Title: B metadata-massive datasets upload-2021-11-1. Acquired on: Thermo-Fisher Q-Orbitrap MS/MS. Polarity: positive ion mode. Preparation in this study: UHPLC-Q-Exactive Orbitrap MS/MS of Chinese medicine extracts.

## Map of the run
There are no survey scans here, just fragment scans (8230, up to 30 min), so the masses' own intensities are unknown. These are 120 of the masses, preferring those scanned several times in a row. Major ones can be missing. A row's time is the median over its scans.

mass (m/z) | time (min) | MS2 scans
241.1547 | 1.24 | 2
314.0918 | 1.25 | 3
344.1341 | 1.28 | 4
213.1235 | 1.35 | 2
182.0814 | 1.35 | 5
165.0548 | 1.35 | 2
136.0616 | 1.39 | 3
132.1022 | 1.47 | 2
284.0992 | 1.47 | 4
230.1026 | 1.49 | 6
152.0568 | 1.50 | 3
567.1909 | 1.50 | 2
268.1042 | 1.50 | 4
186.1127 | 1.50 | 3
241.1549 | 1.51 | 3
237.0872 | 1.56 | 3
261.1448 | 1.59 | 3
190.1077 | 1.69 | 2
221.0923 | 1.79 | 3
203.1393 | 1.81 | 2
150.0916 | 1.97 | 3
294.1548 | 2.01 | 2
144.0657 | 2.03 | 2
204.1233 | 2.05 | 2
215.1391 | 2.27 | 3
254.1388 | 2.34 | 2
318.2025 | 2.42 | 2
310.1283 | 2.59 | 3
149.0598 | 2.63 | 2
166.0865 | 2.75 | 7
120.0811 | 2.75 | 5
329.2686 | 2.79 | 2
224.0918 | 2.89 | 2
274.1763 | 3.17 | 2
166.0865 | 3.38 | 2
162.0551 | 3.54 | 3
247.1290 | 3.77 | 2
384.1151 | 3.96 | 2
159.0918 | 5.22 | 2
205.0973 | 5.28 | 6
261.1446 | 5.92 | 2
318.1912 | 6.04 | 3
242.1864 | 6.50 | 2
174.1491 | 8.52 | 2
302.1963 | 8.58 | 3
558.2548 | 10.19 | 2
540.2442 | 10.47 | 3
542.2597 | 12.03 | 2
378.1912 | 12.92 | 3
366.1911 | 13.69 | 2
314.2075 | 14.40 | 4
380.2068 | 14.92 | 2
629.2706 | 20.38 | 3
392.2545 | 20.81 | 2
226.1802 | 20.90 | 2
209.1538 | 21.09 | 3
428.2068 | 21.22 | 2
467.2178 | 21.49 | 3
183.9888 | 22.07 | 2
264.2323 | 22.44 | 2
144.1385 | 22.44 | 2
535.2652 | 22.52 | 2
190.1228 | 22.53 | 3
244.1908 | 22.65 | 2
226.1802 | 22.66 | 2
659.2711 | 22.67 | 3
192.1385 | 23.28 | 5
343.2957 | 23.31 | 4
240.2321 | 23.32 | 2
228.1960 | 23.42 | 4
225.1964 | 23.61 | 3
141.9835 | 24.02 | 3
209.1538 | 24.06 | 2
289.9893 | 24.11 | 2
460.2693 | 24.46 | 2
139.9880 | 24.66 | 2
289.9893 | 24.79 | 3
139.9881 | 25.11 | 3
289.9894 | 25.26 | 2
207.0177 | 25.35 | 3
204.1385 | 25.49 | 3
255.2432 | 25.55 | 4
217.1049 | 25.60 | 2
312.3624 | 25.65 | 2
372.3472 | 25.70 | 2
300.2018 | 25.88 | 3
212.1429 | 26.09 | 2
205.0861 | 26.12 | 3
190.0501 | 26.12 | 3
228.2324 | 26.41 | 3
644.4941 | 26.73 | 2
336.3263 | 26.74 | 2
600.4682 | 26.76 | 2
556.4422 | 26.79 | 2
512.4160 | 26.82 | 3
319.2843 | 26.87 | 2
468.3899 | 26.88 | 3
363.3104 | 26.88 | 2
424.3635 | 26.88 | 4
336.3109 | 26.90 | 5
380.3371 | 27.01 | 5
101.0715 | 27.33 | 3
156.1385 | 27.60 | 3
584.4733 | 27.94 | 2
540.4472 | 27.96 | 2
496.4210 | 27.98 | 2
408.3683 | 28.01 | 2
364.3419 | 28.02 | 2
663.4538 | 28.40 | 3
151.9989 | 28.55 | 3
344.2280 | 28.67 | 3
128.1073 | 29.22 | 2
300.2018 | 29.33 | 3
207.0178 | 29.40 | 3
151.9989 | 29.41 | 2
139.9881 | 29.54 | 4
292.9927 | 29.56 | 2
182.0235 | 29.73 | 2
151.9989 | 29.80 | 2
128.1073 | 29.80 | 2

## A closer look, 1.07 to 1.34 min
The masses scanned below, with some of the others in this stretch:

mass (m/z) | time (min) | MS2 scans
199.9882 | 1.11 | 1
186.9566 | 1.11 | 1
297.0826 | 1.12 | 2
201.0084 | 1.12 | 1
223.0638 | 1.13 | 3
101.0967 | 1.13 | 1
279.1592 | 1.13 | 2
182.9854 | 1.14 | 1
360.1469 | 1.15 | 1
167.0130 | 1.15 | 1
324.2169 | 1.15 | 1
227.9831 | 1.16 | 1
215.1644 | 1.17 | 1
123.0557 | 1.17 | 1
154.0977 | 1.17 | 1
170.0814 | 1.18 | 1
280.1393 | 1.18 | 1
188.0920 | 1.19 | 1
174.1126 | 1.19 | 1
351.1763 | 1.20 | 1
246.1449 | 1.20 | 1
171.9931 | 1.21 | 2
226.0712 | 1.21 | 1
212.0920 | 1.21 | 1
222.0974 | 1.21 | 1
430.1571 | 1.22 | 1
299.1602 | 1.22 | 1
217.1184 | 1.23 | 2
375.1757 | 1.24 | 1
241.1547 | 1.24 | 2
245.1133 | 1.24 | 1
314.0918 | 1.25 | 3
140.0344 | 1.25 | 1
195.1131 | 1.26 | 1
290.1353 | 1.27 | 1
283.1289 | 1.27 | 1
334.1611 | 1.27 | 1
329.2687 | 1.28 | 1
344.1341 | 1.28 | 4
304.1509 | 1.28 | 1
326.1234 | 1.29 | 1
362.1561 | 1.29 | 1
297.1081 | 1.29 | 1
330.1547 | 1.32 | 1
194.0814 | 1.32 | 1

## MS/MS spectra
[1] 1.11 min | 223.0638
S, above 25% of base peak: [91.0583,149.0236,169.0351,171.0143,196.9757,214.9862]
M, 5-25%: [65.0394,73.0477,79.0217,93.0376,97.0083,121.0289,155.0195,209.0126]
Probably not a sample metabolite as such: iron adduct ion, FeC8H15N4+. A better scan would help confirm this.

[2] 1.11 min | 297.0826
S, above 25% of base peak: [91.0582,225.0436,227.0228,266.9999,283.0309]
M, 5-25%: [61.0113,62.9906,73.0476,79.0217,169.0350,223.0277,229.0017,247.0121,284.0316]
Likely siloxane background ion.

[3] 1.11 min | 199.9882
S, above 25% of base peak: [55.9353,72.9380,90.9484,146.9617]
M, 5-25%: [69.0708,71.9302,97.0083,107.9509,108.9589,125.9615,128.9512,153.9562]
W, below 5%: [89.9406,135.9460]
Likely inorganic or metal-containing ion.

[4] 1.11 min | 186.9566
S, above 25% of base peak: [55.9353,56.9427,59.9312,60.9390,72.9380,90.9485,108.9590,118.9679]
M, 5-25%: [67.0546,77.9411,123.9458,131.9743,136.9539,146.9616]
Likely inorganic or metal-containing ion.

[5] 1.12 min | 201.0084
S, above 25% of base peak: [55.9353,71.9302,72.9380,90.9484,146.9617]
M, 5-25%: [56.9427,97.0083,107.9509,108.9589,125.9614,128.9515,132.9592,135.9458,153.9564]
Likely inorganic or metal-containing ion.

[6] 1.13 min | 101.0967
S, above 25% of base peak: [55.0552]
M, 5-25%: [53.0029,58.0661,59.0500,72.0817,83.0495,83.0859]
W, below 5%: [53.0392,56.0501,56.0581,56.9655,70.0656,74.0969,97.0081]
Neutral losses: C3H6 to 59.0500, C2H6O to 55.0552. Small ions: 83.0859 C6H11+.

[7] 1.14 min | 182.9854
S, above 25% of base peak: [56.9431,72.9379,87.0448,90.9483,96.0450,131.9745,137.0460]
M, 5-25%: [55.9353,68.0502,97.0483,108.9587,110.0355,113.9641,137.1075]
Probably not a sample metabolite as such: iron adduct ion, FeC5H7N2O2+.

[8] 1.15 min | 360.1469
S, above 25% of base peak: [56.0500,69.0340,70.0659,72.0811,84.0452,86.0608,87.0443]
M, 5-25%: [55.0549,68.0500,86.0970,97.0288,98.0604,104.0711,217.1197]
Small ions: 104.0711 C4H10NO2+, 98.0604 C5H8NO+, 97.0288 C5H5O2+, 87.0443 C4H7O2+, 86.0970 C5H12N+, 72.0811 C4H10N+, 69.0340 C4H5O+, 68.0500 C4H6N+, 56.0500 C3H6N+.

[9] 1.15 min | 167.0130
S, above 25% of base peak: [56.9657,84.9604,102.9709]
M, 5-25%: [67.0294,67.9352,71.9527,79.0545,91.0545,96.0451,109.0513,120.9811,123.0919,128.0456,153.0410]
Probably not a sample metabolite as such: calcium adduct ion, CaC5H7N2O2+.

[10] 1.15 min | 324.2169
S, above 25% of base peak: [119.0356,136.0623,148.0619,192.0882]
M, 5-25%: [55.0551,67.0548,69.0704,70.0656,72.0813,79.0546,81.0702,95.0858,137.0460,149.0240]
Small ions: 148.0619 C6H6N5+, 136.0623 C5H6N5+, 119.0356 C5H3N4+, 95.0858 C7H11+, 81.0702 C6H9+, 79.0546 C6H7+, 72.0813 C4H10N+, 70.0656 C4H8N+, 69.0704 C5H9+, 67.0548 C5H7+.

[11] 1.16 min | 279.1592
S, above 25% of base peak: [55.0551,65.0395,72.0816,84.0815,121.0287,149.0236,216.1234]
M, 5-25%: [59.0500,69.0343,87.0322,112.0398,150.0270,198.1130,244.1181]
Unknown.

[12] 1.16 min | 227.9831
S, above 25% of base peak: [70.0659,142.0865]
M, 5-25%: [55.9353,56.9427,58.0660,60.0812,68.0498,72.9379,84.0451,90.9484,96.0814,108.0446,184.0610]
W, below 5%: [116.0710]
Likely inorganic or metal-containing ion. A better scan would help confirm this.

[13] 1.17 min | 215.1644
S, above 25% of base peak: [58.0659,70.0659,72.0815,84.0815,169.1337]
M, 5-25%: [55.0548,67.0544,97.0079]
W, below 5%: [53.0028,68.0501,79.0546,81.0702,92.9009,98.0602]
Small ions: 169.1337 C9H17N2O+, 67.0544 C5H7+, 55.0548 C4H7+.

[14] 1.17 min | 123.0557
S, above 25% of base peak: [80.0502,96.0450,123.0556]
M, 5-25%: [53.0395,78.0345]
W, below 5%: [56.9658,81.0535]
[M+H]+ of Nicotinamide (C6H6N2O); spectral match. NC(=O)c1cccnc1.
Peak assignments:
m/z 53.0395 C4H5+
m/z 78.0345 C5H4N+
m/z 80.0502 C5H6N+
m/z 96.0450 C5H6NO+
m/z 123.0556 precursor

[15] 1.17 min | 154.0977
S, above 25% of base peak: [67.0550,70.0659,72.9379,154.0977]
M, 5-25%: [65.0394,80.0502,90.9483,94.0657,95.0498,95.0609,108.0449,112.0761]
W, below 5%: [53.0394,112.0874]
Tentative composition C7H12N3O+.
Structure candidates for C7H11N3O [M+H]+, most likely first:
N=C1NC(=O)CC2CCCN12 21%
none of these 79%
Peak assignments:
m/z 53.0394 C4H5+
m/z 65.0394 C5H5+
m/z 67.0550 C5H7+
m/z 70.0659 C4H8N+
m/z 80.0502 C5H6N+
m/z 94.0657 C6H8N+
m/z 95.0498 C6H7O+
m/z 95.0609 C5H7N2+
m/z 108.0449 C6H6NO+
m/z 112.0761 C6H10NO+
m/z 112.0874 C5H10N3+
m/z 154.0977 precursor

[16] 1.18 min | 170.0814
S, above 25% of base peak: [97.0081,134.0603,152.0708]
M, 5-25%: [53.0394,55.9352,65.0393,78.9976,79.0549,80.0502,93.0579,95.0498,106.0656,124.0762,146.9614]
[M+H]+ of C8H11NO3, probably pyridoxine, Cc1ncc(CO)c(CO)c1O.
Structure candidates for C8H11NO3 [M+H]+, most likely first:
pyridoxine, Cc1ncc(CO)c(CO)c1O 85%
none of these 15%
Peak assignments:
m/z 53.0394 C4H5+
m/z 65.0393 C5H5+
m/z 79.0549 C6H7+
m/z 80.0502 C5H6N+
m/z 93.0579 C6H7N+•
m/z 95.0498 C6H7O+
m/z 106.0656 C7H8N+
m/z 124.0762 C7H10NO+
m/z 134.0603 C8H8NO+
m/z 152.0708 C8H10NO2+

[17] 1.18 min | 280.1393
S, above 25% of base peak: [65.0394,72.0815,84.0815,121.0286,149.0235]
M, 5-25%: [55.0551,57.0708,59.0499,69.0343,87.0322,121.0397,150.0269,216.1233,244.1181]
Tentative composition C11H22NO7+.
Structure candidates for C11H21NO7 [M+H]+, most likely first:
CC(C)C(NCC(=O)C(O)C(O)C(O)CO)C(=O)O 15%
N-(1-Deoxy-1-fructosyl)valine, CC(C)C(NCC1(O)OC(CO)C(O)C1O)C(=O)O 5%
Fructosyl valine, CC(C)C(NC1(CO)OC(CO)C(O)C1O)C(=O)O 5%
N-(1-deoxy-fructopyranos-1-yl)-valine betaine, CC(C)C(NCC1(O)OCC(O)C(O)C1O)C(=O)O 5%
none of these 70%
Peak assignments:
m/z 55.0551 C4H7+
m/z 57.0708 C4H9+
m/z 59.0499 C3H7O+
m/z 65.0394 C5H5+
m/z 69.0343 C4H5O+
m/z 72.0815 C4H10N+
m/z 84.0815 C5H10N+
m/z 121.0286 C7H5O2+
m/z 149.0235 C8H5O3+
m/z 216.1233 C10H18NO4+
m/z 244.1181 C11H18NO5+

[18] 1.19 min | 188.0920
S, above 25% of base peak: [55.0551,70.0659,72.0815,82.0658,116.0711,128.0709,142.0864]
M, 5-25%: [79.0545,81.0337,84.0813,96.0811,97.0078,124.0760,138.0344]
C8H14NO4+; most likely C8H13NO4 as [M+H]+. No structure assigned. Likely class: Carboxylic acids and derivatives.
Peak assignments:
m/z 55.0551 C4H7+
m/z 70.0659 C4H8N+
m/z 72.0815 C4H10N+
m/z 79.0545 C6H7+
m/z 81.0337 C5H5O+
m/z 82.0658 C5H8N+
m/z 84.0813 C5H10N+
m/z 96.0811 C6H10N+
m/z 116.0711 C5H10NO2+
m/z 124.0760 C7H10NO+
m/z 128.0709 C6H10NO2+
m/z 142.0864 C7H12NO2+

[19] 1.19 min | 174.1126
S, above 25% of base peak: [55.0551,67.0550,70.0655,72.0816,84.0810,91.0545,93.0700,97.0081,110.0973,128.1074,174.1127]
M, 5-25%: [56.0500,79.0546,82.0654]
C8H16NO3+; most likely C8H15NO3 as [M+H]+. No structure assigned. Likely class: Carboxylic acids and derivatives.
Structure candidates for C8H15NO3 [M+H]+, most likely first:
2-amino-8-oxooctanoic acid, NC(CCCCCC=O)C(=O)O 21%
none of these 79%
Peak assignments:
m/z 55.0551 C4H7+
m/z 56.0500 C3H6N+
m/z 67.0550 C5H7+
m/z 70.0655 C4H8N+
m/z 72.0816 C4H10N+
m/z 79.0546 C6H7+
m/z 82.0654 C5H8N+
m/z 84.0810 C5H10N+
m/z 91.0545 C7H7+
m/z 93.0700 C7H9+
m/z 110.0973 C7H12N+
m/z 128.1074 C7H14NO+
m/z 174.1127 precursor

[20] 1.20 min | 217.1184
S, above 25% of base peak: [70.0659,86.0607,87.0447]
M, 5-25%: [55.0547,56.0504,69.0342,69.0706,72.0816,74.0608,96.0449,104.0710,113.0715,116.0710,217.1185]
C9H17N2O4+; most likely C9H16N2O4 as [M+H]+. No structure assigned.
Peak assignments:
m/z 55.0547 C4H7+
m/z 56.0504 C3H6N+
m/z 69.0342 C4H5O+
m/z 69.0706 C5H9+
m/z 70.0659 C4H8N+
m/z 72.0816 C4H10N+
m/z 74.0608 C3H8NO+
m/z 86.0607 C4H8NO+
m/z 87.0447 C4H7O2+
m/z 96.0449 C5H6NO+
m/z 104.0710 C4H10NO2+
m/z 113.0715 C5H9N2O+
m/z 116.0710 C5H10NO2+
m/z 217.1185 precursor

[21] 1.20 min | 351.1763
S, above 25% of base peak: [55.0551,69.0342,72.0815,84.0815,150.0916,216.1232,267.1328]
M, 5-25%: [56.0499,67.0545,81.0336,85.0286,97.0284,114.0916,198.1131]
Small ions: 150.0916 C9H12NO+, 114.0916 C6H12NO+, 97.0284 C5H5O2+, 85.0286 C4H5O2+, 84.0815 C5H10N+, 81.0336 C5H5O+, 67.0545 C5H7+, 56.0499 C3H6N+.

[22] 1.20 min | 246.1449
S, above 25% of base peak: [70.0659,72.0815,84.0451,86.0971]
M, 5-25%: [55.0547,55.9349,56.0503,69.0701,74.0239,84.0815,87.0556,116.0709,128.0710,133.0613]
C10H20N3O4+; most likely C10H19N3O4 as [M+H]+. No structure assigned. Likely class: Carboxylic acids and derivatives.
Peak assignments:
m/z 55.0547 C4H7+
m/z 56.0503 C3H6N+
m/z 69.0701 C5H9+
m/z 70.0659 C4H8N+
m/z 72.0815 C4H10N+
m/z 74.0239 C2H4NO2+
m/z 84.0451 C4H6NO+
m/z 84.0815 C5H10N+
m/z 86.0971 C5H12N+
m/z 87.0556 C3H7N2O+
m/z 116.0709 C5H10NO2+
m/z 128.0710 C6H10NO2+
m/z 133.0613 C4H9N2O3+

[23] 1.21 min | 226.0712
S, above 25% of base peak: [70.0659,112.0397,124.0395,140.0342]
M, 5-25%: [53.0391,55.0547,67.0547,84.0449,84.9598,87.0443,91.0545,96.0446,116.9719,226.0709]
Tentative composition C10H12NO5+. The call may need more than this one scan.
Structure candidates for C10H11NO5 [M+H]+, most likely first:
O=C(O)CCCOC(=O)c1cccnc1O (in silico) 10%
none of these 90%
Peak assignments:
m/z 53.0391 C4H5+
m/z 55.0547 C4H7+
m/z 67.0547 C5H7+
m/z 70.0659 C4H8N+
m/z 84.0449 C4H6NO+
m/z 87.0443 C4H7O2+
m/z 91.0545 C7H7+
m/z 96.0446 C5H6NO+
m/z 112.0397 C5H6NO2+
m/z 124.0395 C6H6NO2+
m/z 140.0342 C6H6NO3+
m/z 226.0709 precursor

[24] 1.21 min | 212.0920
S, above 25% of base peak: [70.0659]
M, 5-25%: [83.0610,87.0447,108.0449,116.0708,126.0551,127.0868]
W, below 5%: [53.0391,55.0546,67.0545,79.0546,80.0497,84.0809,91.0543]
C10H14NO4+; most likely C10H13NO4 as [M+H]+. No structure assigned.
Peak assignments:
m/z 70.0659 C4H8N+
m/z 87.0447 C4H7O2+
m/z 91.0543 C7H7+
m/z 108.0449 C6H6NO+
m/z 116.0708 C5H10NO2+
m/z 126.0551 C6H8NO2+

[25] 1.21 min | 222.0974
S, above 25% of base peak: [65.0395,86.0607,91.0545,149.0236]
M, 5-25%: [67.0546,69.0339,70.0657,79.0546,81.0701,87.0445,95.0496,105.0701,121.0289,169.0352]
Tentative composition C8H16NO6+.
Peak assignments:
m/z 65.0395 C5H5+
m/z 67.0546 C5H7+
m/z 69.0339 C4H5O+
m/z 70.0657 C4H8N+
m/z 79.0546 C6H7+
m/z 81.0701 C6H9+
m/z 86.0607 C4H8NO+
m/z 87.0445 C4H7O2+
m/z 91.0545 C7H7+
m/z 95.0496 C6H7O+
m/z 121.0289 C7H5O2+

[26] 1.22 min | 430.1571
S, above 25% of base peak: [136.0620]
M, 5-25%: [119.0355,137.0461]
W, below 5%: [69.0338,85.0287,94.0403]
Tentatively Nc1ncnc2c1ncn2C1OC(CO)C(OC2OC(CO)C(O)C(O)C2O)C1O or a related isomer (C16H23N5O9, [M+H]+). Likely class: Purine nucleosides.
Structure candidates for C16H23N5O9 [M+H]+, most likely first:
Nc1ncnc2c1ncn2C1OC(CO)C(OC2OC(CO)C(O)C(O)C2O)C1O 24%
Nc1ncnc2c1ncn2C1OC(COC2OC(CO)C(O)C(O)C2O)C(O)C1O (in silico) 7%
none of these 69%
Peak assignments:
m/z 119.0355 C5H3N4+
m/z 136.0620 C5H6N5+
m/z 137.0461 C5H5N4O+

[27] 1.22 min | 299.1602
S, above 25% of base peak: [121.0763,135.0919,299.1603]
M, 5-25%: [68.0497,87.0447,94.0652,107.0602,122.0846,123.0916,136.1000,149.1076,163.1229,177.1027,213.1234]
Candidate ion formulas, none certain: C14H23N2O5+, score 0.65. If right, neutral C14H22N2O5, [M+H]+. If C14H23N2O5+: fragment formulas: 213.1234 C10H17N2O3+, 177.1027 C10H13N2O+, 163.1229 C10H15N2+, 149.1076 C9H13N2+, 135.0919 C8H11N2+, 123.0916 C7H11N2+, 121.0763 C7H9N2+, 107.0602 C6H7N2+, 94.0652 C6H8N+, 87.0447 C4H7O2+, 68.0497 C4H6N+.

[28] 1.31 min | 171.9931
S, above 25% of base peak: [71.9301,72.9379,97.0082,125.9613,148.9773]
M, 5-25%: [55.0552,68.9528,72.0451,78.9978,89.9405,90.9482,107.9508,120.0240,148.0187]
Likely inorganic or metal-containing ion. A better scan would help confirm this.

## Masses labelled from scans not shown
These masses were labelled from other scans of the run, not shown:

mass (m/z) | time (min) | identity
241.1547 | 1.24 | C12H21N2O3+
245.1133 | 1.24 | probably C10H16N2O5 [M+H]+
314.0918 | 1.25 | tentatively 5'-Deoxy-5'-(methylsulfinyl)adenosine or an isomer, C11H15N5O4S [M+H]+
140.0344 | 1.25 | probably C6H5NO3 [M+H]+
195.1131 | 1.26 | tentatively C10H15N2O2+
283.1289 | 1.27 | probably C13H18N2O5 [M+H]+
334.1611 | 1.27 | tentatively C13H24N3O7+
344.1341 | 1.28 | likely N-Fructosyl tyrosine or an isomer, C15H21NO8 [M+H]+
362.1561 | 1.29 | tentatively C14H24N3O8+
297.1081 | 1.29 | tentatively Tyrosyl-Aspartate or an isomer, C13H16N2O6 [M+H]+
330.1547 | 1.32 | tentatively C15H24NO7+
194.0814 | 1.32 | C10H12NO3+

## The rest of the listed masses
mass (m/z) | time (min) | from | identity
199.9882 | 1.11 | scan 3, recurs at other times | probably an inorganic or metal-containing ion (perhaps background, or a peak's tail)
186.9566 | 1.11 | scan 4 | probably an inorganic or metal-containing ion
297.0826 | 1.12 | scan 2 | probably a siloxane background ion
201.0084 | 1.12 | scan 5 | probably an inorganic or metal-containing ion
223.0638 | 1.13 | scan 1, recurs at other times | probably an iron adduct ion (perhaps background, or a peak's tail)
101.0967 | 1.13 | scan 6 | unassigned
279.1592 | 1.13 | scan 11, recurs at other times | unassigned (perhaps background, or a peak's tail)
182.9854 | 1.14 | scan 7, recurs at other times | probably an iron adduct ion (perhaps background, or a peak's tail)
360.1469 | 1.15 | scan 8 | unassigned
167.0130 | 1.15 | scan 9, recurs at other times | probably a calcium adduct ion (perhaps background, or a peak's tail)
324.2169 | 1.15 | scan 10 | unassigned
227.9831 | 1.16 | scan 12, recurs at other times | probably an inorganic or metal-containing ion (perhaps background, or a peak's tail)
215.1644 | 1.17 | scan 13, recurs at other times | unassigned (perhaps background, or a peak's tail)
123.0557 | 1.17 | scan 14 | putatively Nicotinamide, C6H6N2O [M+H]+
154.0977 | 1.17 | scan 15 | tentatively C7H12N3O+
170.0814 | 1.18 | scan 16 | likely pyridoxine, C8H11NO3 [M+H]+
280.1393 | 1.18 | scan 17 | tentatively C11H22NO7+
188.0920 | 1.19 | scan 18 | probably C8H13NO4 [M+H]+
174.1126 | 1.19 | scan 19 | probably C8H15NO3 [M+H]+
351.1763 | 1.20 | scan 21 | unassigned
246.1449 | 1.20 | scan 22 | probably C10H19N3O4 [M+H]+
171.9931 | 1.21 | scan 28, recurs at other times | probably an inorganic or metal-containing ion (perhaps background, or a peak's tail)
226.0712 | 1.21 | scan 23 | tentatively C10H12NO5+
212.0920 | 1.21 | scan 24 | probably C10H13NO4 [M+H]+
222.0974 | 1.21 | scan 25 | tentatively C8H16NO6+
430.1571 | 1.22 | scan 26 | tentatively Nc1ncnc2c1ncn2C1OC(CO)C(OC2OC(CO)C(O)C(O)C2O)C1O or an isomer, C16H23N5O9 [M+H]+
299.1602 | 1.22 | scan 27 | unassigned
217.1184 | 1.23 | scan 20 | probably C9H16N2O4 [M+H]+
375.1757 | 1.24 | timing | probably [2M+H]+ of the molecule that gives 188.0920 (C8H13NO4)
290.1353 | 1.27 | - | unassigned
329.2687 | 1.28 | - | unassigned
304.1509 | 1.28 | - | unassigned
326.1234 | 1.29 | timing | probably [M+H-H2O]+ of the molecule that gives 344.1341 (likely N-Fructosyl tyrosine or an isomer)

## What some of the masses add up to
- At 1.19 min, 2 masses probably come from one molecule, C8H13NO4: 188.0920 [M+H]+ and 375.1757 [2M+H]+.
- At 1.28 min, 2 masses probably come from one molecule, likely N-Fructosyl tyrosine or an isomer (C15H21NO8): 344.1341 [M+H]+ and 326.1234 [M+H-H2O]+.